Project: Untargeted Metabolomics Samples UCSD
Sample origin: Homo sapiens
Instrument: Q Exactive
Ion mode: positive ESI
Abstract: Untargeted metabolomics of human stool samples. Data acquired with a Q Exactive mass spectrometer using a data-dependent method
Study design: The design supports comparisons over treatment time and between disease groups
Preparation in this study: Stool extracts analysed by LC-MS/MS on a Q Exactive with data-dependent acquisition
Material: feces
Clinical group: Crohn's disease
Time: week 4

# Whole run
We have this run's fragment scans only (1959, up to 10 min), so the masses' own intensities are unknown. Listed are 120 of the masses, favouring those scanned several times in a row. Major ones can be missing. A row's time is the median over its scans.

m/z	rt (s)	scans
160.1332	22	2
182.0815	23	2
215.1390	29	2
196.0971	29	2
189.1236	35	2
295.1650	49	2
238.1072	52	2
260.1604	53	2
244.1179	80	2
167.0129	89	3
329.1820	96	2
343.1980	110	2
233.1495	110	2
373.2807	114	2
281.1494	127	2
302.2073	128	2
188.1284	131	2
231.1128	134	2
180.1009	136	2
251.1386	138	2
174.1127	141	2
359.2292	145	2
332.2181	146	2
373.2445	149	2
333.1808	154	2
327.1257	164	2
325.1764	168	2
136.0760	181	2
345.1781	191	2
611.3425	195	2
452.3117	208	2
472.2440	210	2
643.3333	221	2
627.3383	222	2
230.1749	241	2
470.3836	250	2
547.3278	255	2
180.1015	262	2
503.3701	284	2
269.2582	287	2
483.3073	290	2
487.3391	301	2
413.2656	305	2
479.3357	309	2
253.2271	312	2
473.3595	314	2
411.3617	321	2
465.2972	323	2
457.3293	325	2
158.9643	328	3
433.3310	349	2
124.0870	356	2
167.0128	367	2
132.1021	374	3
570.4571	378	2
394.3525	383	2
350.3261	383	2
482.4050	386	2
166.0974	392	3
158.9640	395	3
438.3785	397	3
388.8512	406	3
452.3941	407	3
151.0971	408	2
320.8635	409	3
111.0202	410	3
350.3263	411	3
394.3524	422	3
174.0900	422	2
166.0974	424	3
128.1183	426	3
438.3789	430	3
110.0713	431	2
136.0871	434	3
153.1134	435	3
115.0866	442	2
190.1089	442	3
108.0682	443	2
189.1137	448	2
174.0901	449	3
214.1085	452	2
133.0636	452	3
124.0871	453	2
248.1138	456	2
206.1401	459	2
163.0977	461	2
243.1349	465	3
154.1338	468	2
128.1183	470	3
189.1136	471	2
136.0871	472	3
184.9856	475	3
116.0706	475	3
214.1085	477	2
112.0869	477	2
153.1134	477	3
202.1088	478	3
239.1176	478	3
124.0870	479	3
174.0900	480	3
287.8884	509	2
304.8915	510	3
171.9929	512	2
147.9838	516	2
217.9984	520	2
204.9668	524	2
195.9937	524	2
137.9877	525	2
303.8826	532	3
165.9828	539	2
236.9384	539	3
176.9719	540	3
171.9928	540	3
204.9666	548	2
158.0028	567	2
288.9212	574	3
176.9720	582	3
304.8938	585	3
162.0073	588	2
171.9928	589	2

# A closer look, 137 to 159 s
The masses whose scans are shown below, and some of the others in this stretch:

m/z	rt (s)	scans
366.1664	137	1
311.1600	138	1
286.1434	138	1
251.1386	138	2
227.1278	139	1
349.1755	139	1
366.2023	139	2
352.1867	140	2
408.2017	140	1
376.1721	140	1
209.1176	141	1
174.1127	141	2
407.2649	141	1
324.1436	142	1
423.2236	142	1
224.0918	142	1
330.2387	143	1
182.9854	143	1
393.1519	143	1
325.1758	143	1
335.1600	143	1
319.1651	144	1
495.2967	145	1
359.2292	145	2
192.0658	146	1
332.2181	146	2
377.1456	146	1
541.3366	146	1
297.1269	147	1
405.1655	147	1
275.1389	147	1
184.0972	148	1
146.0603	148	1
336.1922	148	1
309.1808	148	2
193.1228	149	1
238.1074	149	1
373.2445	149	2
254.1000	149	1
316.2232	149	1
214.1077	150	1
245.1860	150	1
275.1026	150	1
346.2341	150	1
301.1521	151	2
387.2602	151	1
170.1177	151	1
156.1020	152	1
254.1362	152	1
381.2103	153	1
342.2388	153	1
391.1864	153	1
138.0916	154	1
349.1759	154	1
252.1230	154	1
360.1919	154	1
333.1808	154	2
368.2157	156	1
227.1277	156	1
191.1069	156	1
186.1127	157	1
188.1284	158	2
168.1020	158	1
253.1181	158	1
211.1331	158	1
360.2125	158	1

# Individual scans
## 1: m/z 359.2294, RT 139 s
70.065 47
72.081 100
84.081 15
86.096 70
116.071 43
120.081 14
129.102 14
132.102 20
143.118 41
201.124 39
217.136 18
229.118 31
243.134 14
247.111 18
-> Ion C16H31N4O5+, likely [M+H]+ of C16H30N4O5; structure open. Confidence 0.92.

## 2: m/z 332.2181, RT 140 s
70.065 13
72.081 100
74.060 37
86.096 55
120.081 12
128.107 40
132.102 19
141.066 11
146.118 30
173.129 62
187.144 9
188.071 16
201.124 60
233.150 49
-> Ion C15H30N3O5+, likely [M+H]+ of C15H29N3O5; structure open. Confidence 0.99. Likely class: Polypeptides.
Ranked candidates for C15H29N3O5 [M+H]+:
  Val-Thr-Leu, CC(C)CC(NC(=O)C(NC(=O)C(N)C(C)C)C(C)O)C(=O)O (0.13)
  Val-Thr-Ile, CCC(C)C(NC(=O)C(NC(=O)C(N)C(C)C)C(C)O)C(=O)O (0.05)
  something else (0.82)

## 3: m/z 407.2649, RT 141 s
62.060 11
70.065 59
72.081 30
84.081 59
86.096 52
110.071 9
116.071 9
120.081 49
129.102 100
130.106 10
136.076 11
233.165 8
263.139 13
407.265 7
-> Ion C21H35N4O4+, likely [M+H]+ of C21H34N4O4; structure open. Confidence 0.95. Likely class: Polypeptides.
Ranked candidates for C21H34N4O4 [M+H]+:
  Lys-Leu-Phe, CC(C)CC(NC(=O)C(N)CCCCN)C(=O)NC(Cc1ccccc1)C(=O)O (0.17)
  Lys-Ile-Phe, CCC(C)C(NC(=O)C(N)CCCCN)C(=O)NC(Cc1ccccc1)C(=O)O (0.12)
  Leu-Lys-Phe, CC(C)CC(N)C(=O)NC(CCCCN)C(=O)NC(Cc1ccccc1)C(=O)O (0.05)
  something else (0.66)

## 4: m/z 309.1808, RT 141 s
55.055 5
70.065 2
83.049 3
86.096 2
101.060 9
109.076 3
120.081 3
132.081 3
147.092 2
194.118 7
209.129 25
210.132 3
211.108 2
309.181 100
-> Fragments: 209.129 C11H17N2O2+, 101.060 C5H9O2+. Best ion formula, uncertain: C16H25N2O4+. Confidence 0.58.

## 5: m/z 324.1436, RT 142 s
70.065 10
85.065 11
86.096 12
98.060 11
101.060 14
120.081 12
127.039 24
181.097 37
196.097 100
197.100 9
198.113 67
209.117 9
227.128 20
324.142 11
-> Ion C16H22NO6+, likely [M+H]+ of C16H21NO6; structure open. A better scan would help confirm this. Confidence 0.71.

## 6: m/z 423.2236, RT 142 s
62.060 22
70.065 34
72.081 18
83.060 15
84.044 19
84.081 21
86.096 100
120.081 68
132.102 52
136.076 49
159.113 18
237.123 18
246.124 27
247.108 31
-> Fragments: 136.076 C8H10NO+, 132.102 C6H14NO2+, 120.081 C8H10N+, 86.096 C5H12N+. [M+H]+ of C20H30N4O6; a weak lead is Gln-Leu-Tyr, CC(C)CC(NC(=O)C(N)CCC(N)=O)C(=O)NC(Cc1ccc(O)cc1)C(=O)O or something close to it. Confidence 0.51.

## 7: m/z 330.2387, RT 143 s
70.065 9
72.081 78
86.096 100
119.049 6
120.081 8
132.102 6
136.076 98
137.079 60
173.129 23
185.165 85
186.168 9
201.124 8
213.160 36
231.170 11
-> Ion C16H32N3O4+, likely [M+H]+ of C16H31N3O4; structure open. Confidence 0.96.
Ranked candidates for C16H31N3O4 [M+H]+:
  Leu-Val-Val, CC(C)CC(N)C(=O)NC(C(=O)NC(C(=O)O)C(C)C)C(C)C (0.11)
  Ile-Val-Val, CCC(C)C(N)C(=O)NC(C(=O)NC(C(=O)O)C(C)C)C(C)C (0.05)
  Val-Ile-Val, CCC(C)C(NC(=O)C(N)C(C)C)C(=O)NC(C(=O)O)C(C)C (0.05)
  Val-Leu-Val, CC(C)CC(NC(=O)C(N)C(C)C)C(=O)NC(C(=O)O)C(C)C (0.03)
  something else (0.76)

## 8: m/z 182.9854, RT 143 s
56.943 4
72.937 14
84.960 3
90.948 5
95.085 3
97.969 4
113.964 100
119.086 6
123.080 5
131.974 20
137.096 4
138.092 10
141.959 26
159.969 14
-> Reads as inorganic or metal-containing ion. Confidence 0.80.

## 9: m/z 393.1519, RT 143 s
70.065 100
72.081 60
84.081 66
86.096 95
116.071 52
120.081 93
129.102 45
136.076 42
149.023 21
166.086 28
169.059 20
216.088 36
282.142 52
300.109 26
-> Low-mass fragments fit 120.081 C8H10N+, 86.096 C5H12N+, 84.081 C5H10N+, 72.081 C4H10N+, 70.065 C4H8N+. Commonly read as 120.081 (phenylalanine immonium), 86.096 (leucine or isoleucine immonium), 84.081 (lysine or pipecolate immonium), though other structures fit. Formula candidates: C16H21N6O6+ 0.19.

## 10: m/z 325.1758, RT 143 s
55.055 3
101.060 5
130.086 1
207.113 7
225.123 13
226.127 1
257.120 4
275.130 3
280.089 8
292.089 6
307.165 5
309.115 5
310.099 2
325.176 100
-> Mass differences fit H2O to 307.165. Best ion formula, uncertain: C16H25N2O5+. A better scan would help confirm this. Confidence 0.78.

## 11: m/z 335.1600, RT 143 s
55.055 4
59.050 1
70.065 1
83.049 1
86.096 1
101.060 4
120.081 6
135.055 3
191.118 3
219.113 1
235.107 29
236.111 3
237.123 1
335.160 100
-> Best ion formula, uncertain: C17H23N2O5+. This ion alone may not settle the call. Confidence 0.83.

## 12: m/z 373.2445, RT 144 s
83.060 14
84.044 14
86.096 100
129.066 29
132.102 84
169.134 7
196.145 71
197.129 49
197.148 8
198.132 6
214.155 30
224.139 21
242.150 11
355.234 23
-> Mass differences fit H2O to 355.234. Assigned product ions: 196.145 C10H18N3O+, 132.102 C6H14NO2+, 86.096 C5H12N+. Ion C17H33N4O5+, likely [M+H]+ of C17H32N4O5; structure open. Confidence 0.99.
Ranked candidates for C17H32N4O5 [M+H]+:
  Gln-Ile-Leu, CCC(C)C(NC(=O)C(N)CCC(N)=O)C(=O)NC(CC(C)C)C(=O)O (0.08)
  Gln-Leu-Ile, CCC(C)C(NC(=O)C(CC(C)C)NC(=O)C(N)CCC(N)=O)C(=O)O (0.05)
  Gln-Leu-Leu, CC(C)CC(NC(=O)C(CC(C)C)NC(=O)C(N)CCC(N)=O)C(=O)O (0.05)
  something else (0.82)

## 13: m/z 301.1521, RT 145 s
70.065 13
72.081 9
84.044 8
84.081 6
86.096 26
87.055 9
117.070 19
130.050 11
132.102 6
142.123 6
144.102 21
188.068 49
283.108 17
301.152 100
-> Ion C15H22N2NaO3+, likely [M+Na]+ of C15H22N2O3; structure open. A better scan would help confirm this. Confidence 0.84.

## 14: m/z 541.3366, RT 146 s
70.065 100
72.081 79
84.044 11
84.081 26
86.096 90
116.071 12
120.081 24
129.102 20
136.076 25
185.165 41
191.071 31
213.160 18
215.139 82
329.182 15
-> Ion C30H45N4O5+, likely [M+H]+ of C30H44N4O5; structure open. A better scan would help confirm this. Confidence 0.80.

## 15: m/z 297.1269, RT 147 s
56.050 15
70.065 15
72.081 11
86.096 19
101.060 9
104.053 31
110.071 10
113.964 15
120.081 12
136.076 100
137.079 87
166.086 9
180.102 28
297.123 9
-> [M+H]+ of C14H20N2O3S; probably H-Met-Phe-OH, CSCCC(N)C(=O)NC(Cc1ccccc1)C(=O)O or a near isomer. Confidence 0.73. Likely class: Carboxylic acids and derivatives.

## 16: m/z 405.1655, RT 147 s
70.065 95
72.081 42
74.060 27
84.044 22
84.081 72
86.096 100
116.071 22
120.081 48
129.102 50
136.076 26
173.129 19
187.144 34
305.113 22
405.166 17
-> Low-mass fragments fit 129.102 C6H13N2O+, 120.081 C8H10N+, 86.096 C5H12N+, 84.081 C5H10N+, 70.065 C4H8N+. Commonly read as 120.081 (phenylalanine immonium), 86.096 (leucine or isoleucine immonium), 84.081 (lysine or pipecolate immonium), though other structures fit. Formula candidates: C20H25N2O7+ 0.76. If right, neutral C20H24N2O7, [M+H]+.

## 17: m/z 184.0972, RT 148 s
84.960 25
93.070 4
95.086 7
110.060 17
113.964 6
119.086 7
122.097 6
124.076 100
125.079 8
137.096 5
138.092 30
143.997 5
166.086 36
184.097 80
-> Mass differences fit H2O to 166.086, CH2O2 to 138.092, C2H4O2 to 124.076. Ion C9H14NO3+, likely [M+H]+ of C9H13NO3; structure open. Confidence 0.89.
Ranked candidates for C9H13NO3 [M+H]+:
  CC1(C)OC(=O)C2C(=O)NCCC21 (0.07)
  O=C(O)CC12CCCN1C(=O)CC2 (in silico) (0.04)
  something else (0.89)

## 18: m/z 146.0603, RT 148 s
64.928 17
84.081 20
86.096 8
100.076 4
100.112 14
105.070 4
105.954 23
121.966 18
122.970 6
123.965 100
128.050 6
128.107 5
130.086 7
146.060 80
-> Best ion formula, uncertain: C9H8NO+. Much of the strong signal is not assigned to this ion.

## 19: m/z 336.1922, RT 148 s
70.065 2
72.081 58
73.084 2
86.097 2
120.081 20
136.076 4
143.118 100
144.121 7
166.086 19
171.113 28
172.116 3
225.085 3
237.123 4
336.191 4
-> [M+H]+ of C17H25N3O4; a weak lead is Ala-Val-Phe, CC(N)C(=O)NC(C(=O)NC(Cc1ccccc1)C(=O)O)C(C)C or something close to it. Confidence 0.53. Likely class: Polypeptides.
Ranked candidates for C17H25N3O4 [M+H]+:
  Ala-Val-Phe, CC(N)C(=O)NC(C(=O)NC(Cc1ccccc1)C(=O)O)C(C)C (0.25)
  Val-Ala-Phe, CC(NC(=O)C(N)C(C)C)C(=O)NC(Cc1ccccc1)C(=O)O (0.07)
  something else (0.68)

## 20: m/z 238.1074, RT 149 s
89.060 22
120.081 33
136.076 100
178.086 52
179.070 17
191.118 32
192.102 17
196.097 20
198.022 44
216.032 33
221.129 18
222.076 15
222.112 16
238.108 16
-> Mass differences fit C2H2O to 196.097, CH2O2 to 192.102, C2H4O2 to 178.086. Ion C12H16NO4+, likely [M+H]+ of C12H15NO4; structure open. Confidence 0.73.
Ranked candidates for C12H15NO4 [M+H]+:
  methyl (2S)-2-acetamido-3-(4-hydroxyphenyl)propanoate, COC(=O)C(Cc1ccc(O)cc1)NC(C)=O (0.39)
  COC(=O)C(Cc1cccc(O)c1)NC(C)=O (0.03)
  something else (0.58)

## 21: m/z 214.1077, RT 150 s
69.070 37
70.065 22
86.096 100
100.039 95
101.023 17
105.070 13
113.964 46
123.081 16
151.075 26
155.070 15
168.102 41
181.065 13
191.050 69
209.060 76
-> Mass differences fit CH2O2 to 168.102. Ion formula C10H16NO4+; adduct and structure open. A better scan would help confirm this. Confidence 0.96.

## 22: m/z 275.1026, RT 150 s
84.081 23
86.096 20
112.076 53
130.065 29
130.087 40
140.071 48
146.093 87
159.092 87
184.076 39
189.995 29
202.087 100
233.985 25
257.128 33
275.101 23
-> Low-mass fragments fit 159.092 C10H11N2+, 146.093 C5H12N3O2+, 140.071 C7H10NO2+, 130.065 C9H8N+, 112.076 C6H10NO+. Commonly read as 159.092 (tryptophan immonium), 130.065 (indole methylene), though other structures fit.

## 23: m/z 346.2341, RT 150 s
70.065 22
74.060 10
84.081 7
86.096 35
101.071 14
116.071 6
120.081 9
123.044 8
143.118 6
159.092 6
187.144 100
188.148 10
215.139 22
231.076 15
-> Assigned ions: 215.139 C10H19N2O3+, 187.144 C9H19N2O2+, 86.096 C5H12N+. Ion C16H32N3O5+, likely [M+H]+ of C16H31N3O5; structure open. Confidence 0.96. Likely class: Polypeptides.
Ranked candidates for C16H31N3O5 [M+H]+:
  Thr-Ile-Ile, CCC(C)C(NC(=O)C(NC(=O)C(N)C(C)O)C(C)CC)C(=O)O (0.18)
  Thr-Leu-Ile, CCC(C)C(NC(=O)C(CC(C)C)NC(=O)C(N)C(C)O)C(=O)O (0.05)
  Thr-Ile-Leu, CCC(C)C(NC(=O)C(N)C(C)O)C(=O)NC(CC(C)C)C(=O)O (0.04)
  something else (0.73)

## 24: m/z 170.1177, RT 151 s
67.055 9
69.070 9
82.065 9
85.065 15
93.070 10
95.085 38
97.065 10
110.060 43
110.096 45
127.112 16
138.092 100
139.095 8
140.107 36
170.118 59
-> Assigned product ions: 140.107 C8H14NO+, 138.092 C8H12NO+, 127.112 C8H15O+, 110.096 C7H12N+, 110.060 C6H8NO+, 95.085 C7H11+. Ion formula C9H16NO2+; adduct and structure open. Confidence 1.00.

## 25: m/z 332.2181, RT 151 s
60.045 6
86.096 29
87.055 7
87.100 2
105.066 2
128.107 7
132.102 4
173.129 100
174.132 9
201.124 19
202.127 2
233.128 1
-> Ion C15H30N3O5+, likely [M+H]+ of C15H29N3O5; structure open. Confidence 1.00. Likely class: Carboxylic acids and derivatives.
Ranked candidates for C15H29N3O5 [M+H]+:
  Ser-Ile-Ile, CCC(C)C(NC(=O)C(NC(=O)C(N)CO)C(C)CC)C(=O)O (0.16)
  Ser-Ile-Leu, CCC(C)C(NC(=O)C(N)CO)C(=O)NC(CC(C)C)C(=O)O (0.10)
  Ser-Leu-Leu, CC(C)CC(NC(=O)C(CC(C)C)NC(=O)C(N)CO)C(=O)O (0.04)
  Ser-Leu-Ile, CCC(C)C(NC(=O)C(CC(C)C)NC(=O)C(N)CO)C(=O)O (0.04)
  something else (0.66)

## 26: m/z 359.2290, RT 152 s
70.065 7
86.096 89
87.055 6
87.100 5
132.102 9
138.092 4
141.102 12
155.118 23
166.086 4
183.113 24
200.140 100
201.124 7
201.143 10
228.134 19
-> [M+H]+ of C16H30N4O5; a weak lead is Asn-Leu-Ile, CCC(C)C(NC(=O)C(CC(C)C)NC(=O)C(N)CC(N)=O)C(=O)O or something close to it. Confidence 0.52. Likely class: Polypeptides.

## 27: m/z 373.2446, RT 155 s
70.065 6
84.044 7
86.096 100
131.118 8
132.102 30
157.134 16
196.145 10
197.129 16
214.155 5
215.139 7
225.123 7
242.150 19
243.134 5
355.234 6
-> [M+H]+ of C17H32N4O5; a weak lead is Gln-Leu-Ile, CCC(C)C(NC(=O)C(CC(C)C)NC(=O)C(N)CCC(N)=O)C(=O)O or something close to it. Confidence 0.51.

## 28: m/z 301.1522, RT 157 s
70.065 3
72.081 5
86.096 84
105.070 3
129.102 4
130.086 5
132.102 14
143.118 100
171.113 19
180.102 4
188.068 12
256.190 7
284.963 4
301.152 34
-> Best ion formula, uncertain: C15H22N2NaO3+. A better scan would help confirm this. Confidence 0.67.

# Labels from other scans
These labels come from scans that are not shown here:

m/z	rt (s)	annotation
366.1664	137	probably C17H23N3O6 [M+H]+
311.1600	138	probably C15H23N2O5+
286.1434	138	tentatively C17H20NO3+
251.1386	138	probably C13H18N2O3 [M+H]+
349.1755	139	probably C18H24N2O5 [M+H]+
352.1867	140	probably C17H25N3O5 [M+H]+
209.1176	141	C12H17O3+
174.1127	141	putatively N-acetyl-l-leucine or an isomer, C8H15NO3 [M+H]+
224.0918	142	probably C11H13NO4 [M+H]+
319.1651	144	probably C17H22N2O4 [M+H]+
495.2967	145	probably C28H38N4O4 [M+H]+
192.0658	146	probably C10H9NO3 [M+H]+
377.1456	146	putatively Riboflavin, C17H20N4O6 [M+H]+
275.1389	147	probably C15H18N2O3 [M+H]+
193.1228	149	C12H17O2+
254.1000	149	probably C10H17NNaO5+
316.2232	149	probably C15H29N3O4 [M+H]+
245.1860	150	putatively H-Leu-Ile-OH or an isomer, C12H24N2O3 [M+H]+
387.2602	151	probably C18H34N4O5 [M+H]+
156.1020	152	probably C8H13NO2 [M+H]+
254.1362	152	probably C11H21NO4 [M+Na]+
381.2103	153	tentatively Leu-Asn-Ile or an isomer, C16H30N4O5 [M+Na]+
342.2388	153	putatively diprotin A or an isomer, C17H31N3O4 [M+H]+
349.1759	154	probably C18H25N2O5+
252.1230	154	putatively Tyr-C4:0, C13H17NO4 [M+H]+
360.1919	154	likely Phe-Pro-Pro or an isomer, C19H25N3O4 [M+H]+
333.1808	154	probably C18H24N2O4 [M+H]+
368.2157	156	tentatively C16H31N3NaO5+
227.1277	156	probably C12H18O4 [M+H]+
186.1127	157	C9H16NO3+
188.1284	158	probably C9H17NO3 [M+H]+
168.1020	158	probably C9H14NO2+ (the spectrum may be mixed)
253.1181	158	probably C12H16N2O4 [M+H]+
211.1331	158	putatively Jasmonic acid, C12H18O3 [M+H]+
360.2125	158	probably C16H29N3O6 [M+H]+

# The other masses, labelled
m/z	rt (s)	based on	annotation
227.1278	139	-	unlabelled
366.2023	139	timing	probably [M+NH4]+ of the molecule that gives 349.1755 (C18H24N2O5)
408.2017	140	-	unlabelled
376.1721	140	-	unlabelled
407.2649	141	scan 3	probably C21H34N4O4 [M+H]+
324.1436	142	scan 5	probably C16H21NO6 [M+H]+
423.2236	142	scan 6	tentatively Gln-Leu-Tyr or an isomer, C20H30N4O6 [M+H]+
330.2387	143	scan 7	probably C16H31N3O4 [M+H]+
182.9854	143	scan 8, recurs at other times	probably an inorganic or metal-containing ion (perhaps background, or a peak's tail)
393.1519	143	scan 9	unlabelled
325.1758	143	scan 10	tentatively C16H25N2O5+
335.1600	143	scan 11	tentatively C17H23N2O5+
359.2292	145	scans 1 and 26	tentatively Asn-Leu-Ile or an isomer, C16H30N4O5 [M+H]+
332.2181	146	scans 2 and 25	probably C15H29N3O5 [M+H]+
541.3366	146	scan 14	probably C30H44N4O5 [M+H]+
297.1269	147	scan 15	likely H-Met-Phe-OH or an isomer, C14H20N2O3S [M+H]+
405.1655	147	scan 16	unlabelled
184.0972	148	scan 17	probably C9H13NO3 [M+H]+
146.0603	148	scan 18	tentatively C9H8NO+ (the spectrum may be mixed)
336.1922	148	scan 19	tentatively Ala-Val-Phe or an isomer, C17H25N3O4 [M+H]+
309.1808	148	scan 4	tentatively C16H25N2O4+
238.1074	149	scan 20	probably C12H15NO4 [M+H]+
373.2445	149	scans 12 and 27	tentatively Gln-Leu-Ile or an isomer, C17H32N4O5 [M+H]+
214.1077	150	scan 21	probably C10H16NO4+
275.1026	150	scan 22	unlabelled
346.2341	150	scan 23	probably C16H31N3O5 [M+H]+
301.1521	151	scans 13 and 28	probably C15H22N2O3 [M+Na]+
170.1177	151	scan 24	C9H16NO2+
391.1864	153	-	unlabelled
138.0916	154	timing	probably [M+H-H2O]+ of the molecule that gives 156.1020 (C8H13NO2)
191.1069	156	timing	probably [M+H-2H2O]+ of the molecule that gives 227.1277 (C12H18O4)

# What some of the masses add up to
- At 139 s, 2 masses probably come from one molecule, C18H24N2O5: 349.1755 [M+H]+ and 366.2023 [M+NH4]+.
- At 152 s, 2 masses probably come from one molecule, C8H13NO2: 156.1020 [M+H]+ and 138.0916 [M+H-H2O]+.
- At 156 s, 2 masses probably come from one molecule, C12H18O4: 227.1277 [M+H]+ and 191.1069 [M+H-2H2O]+.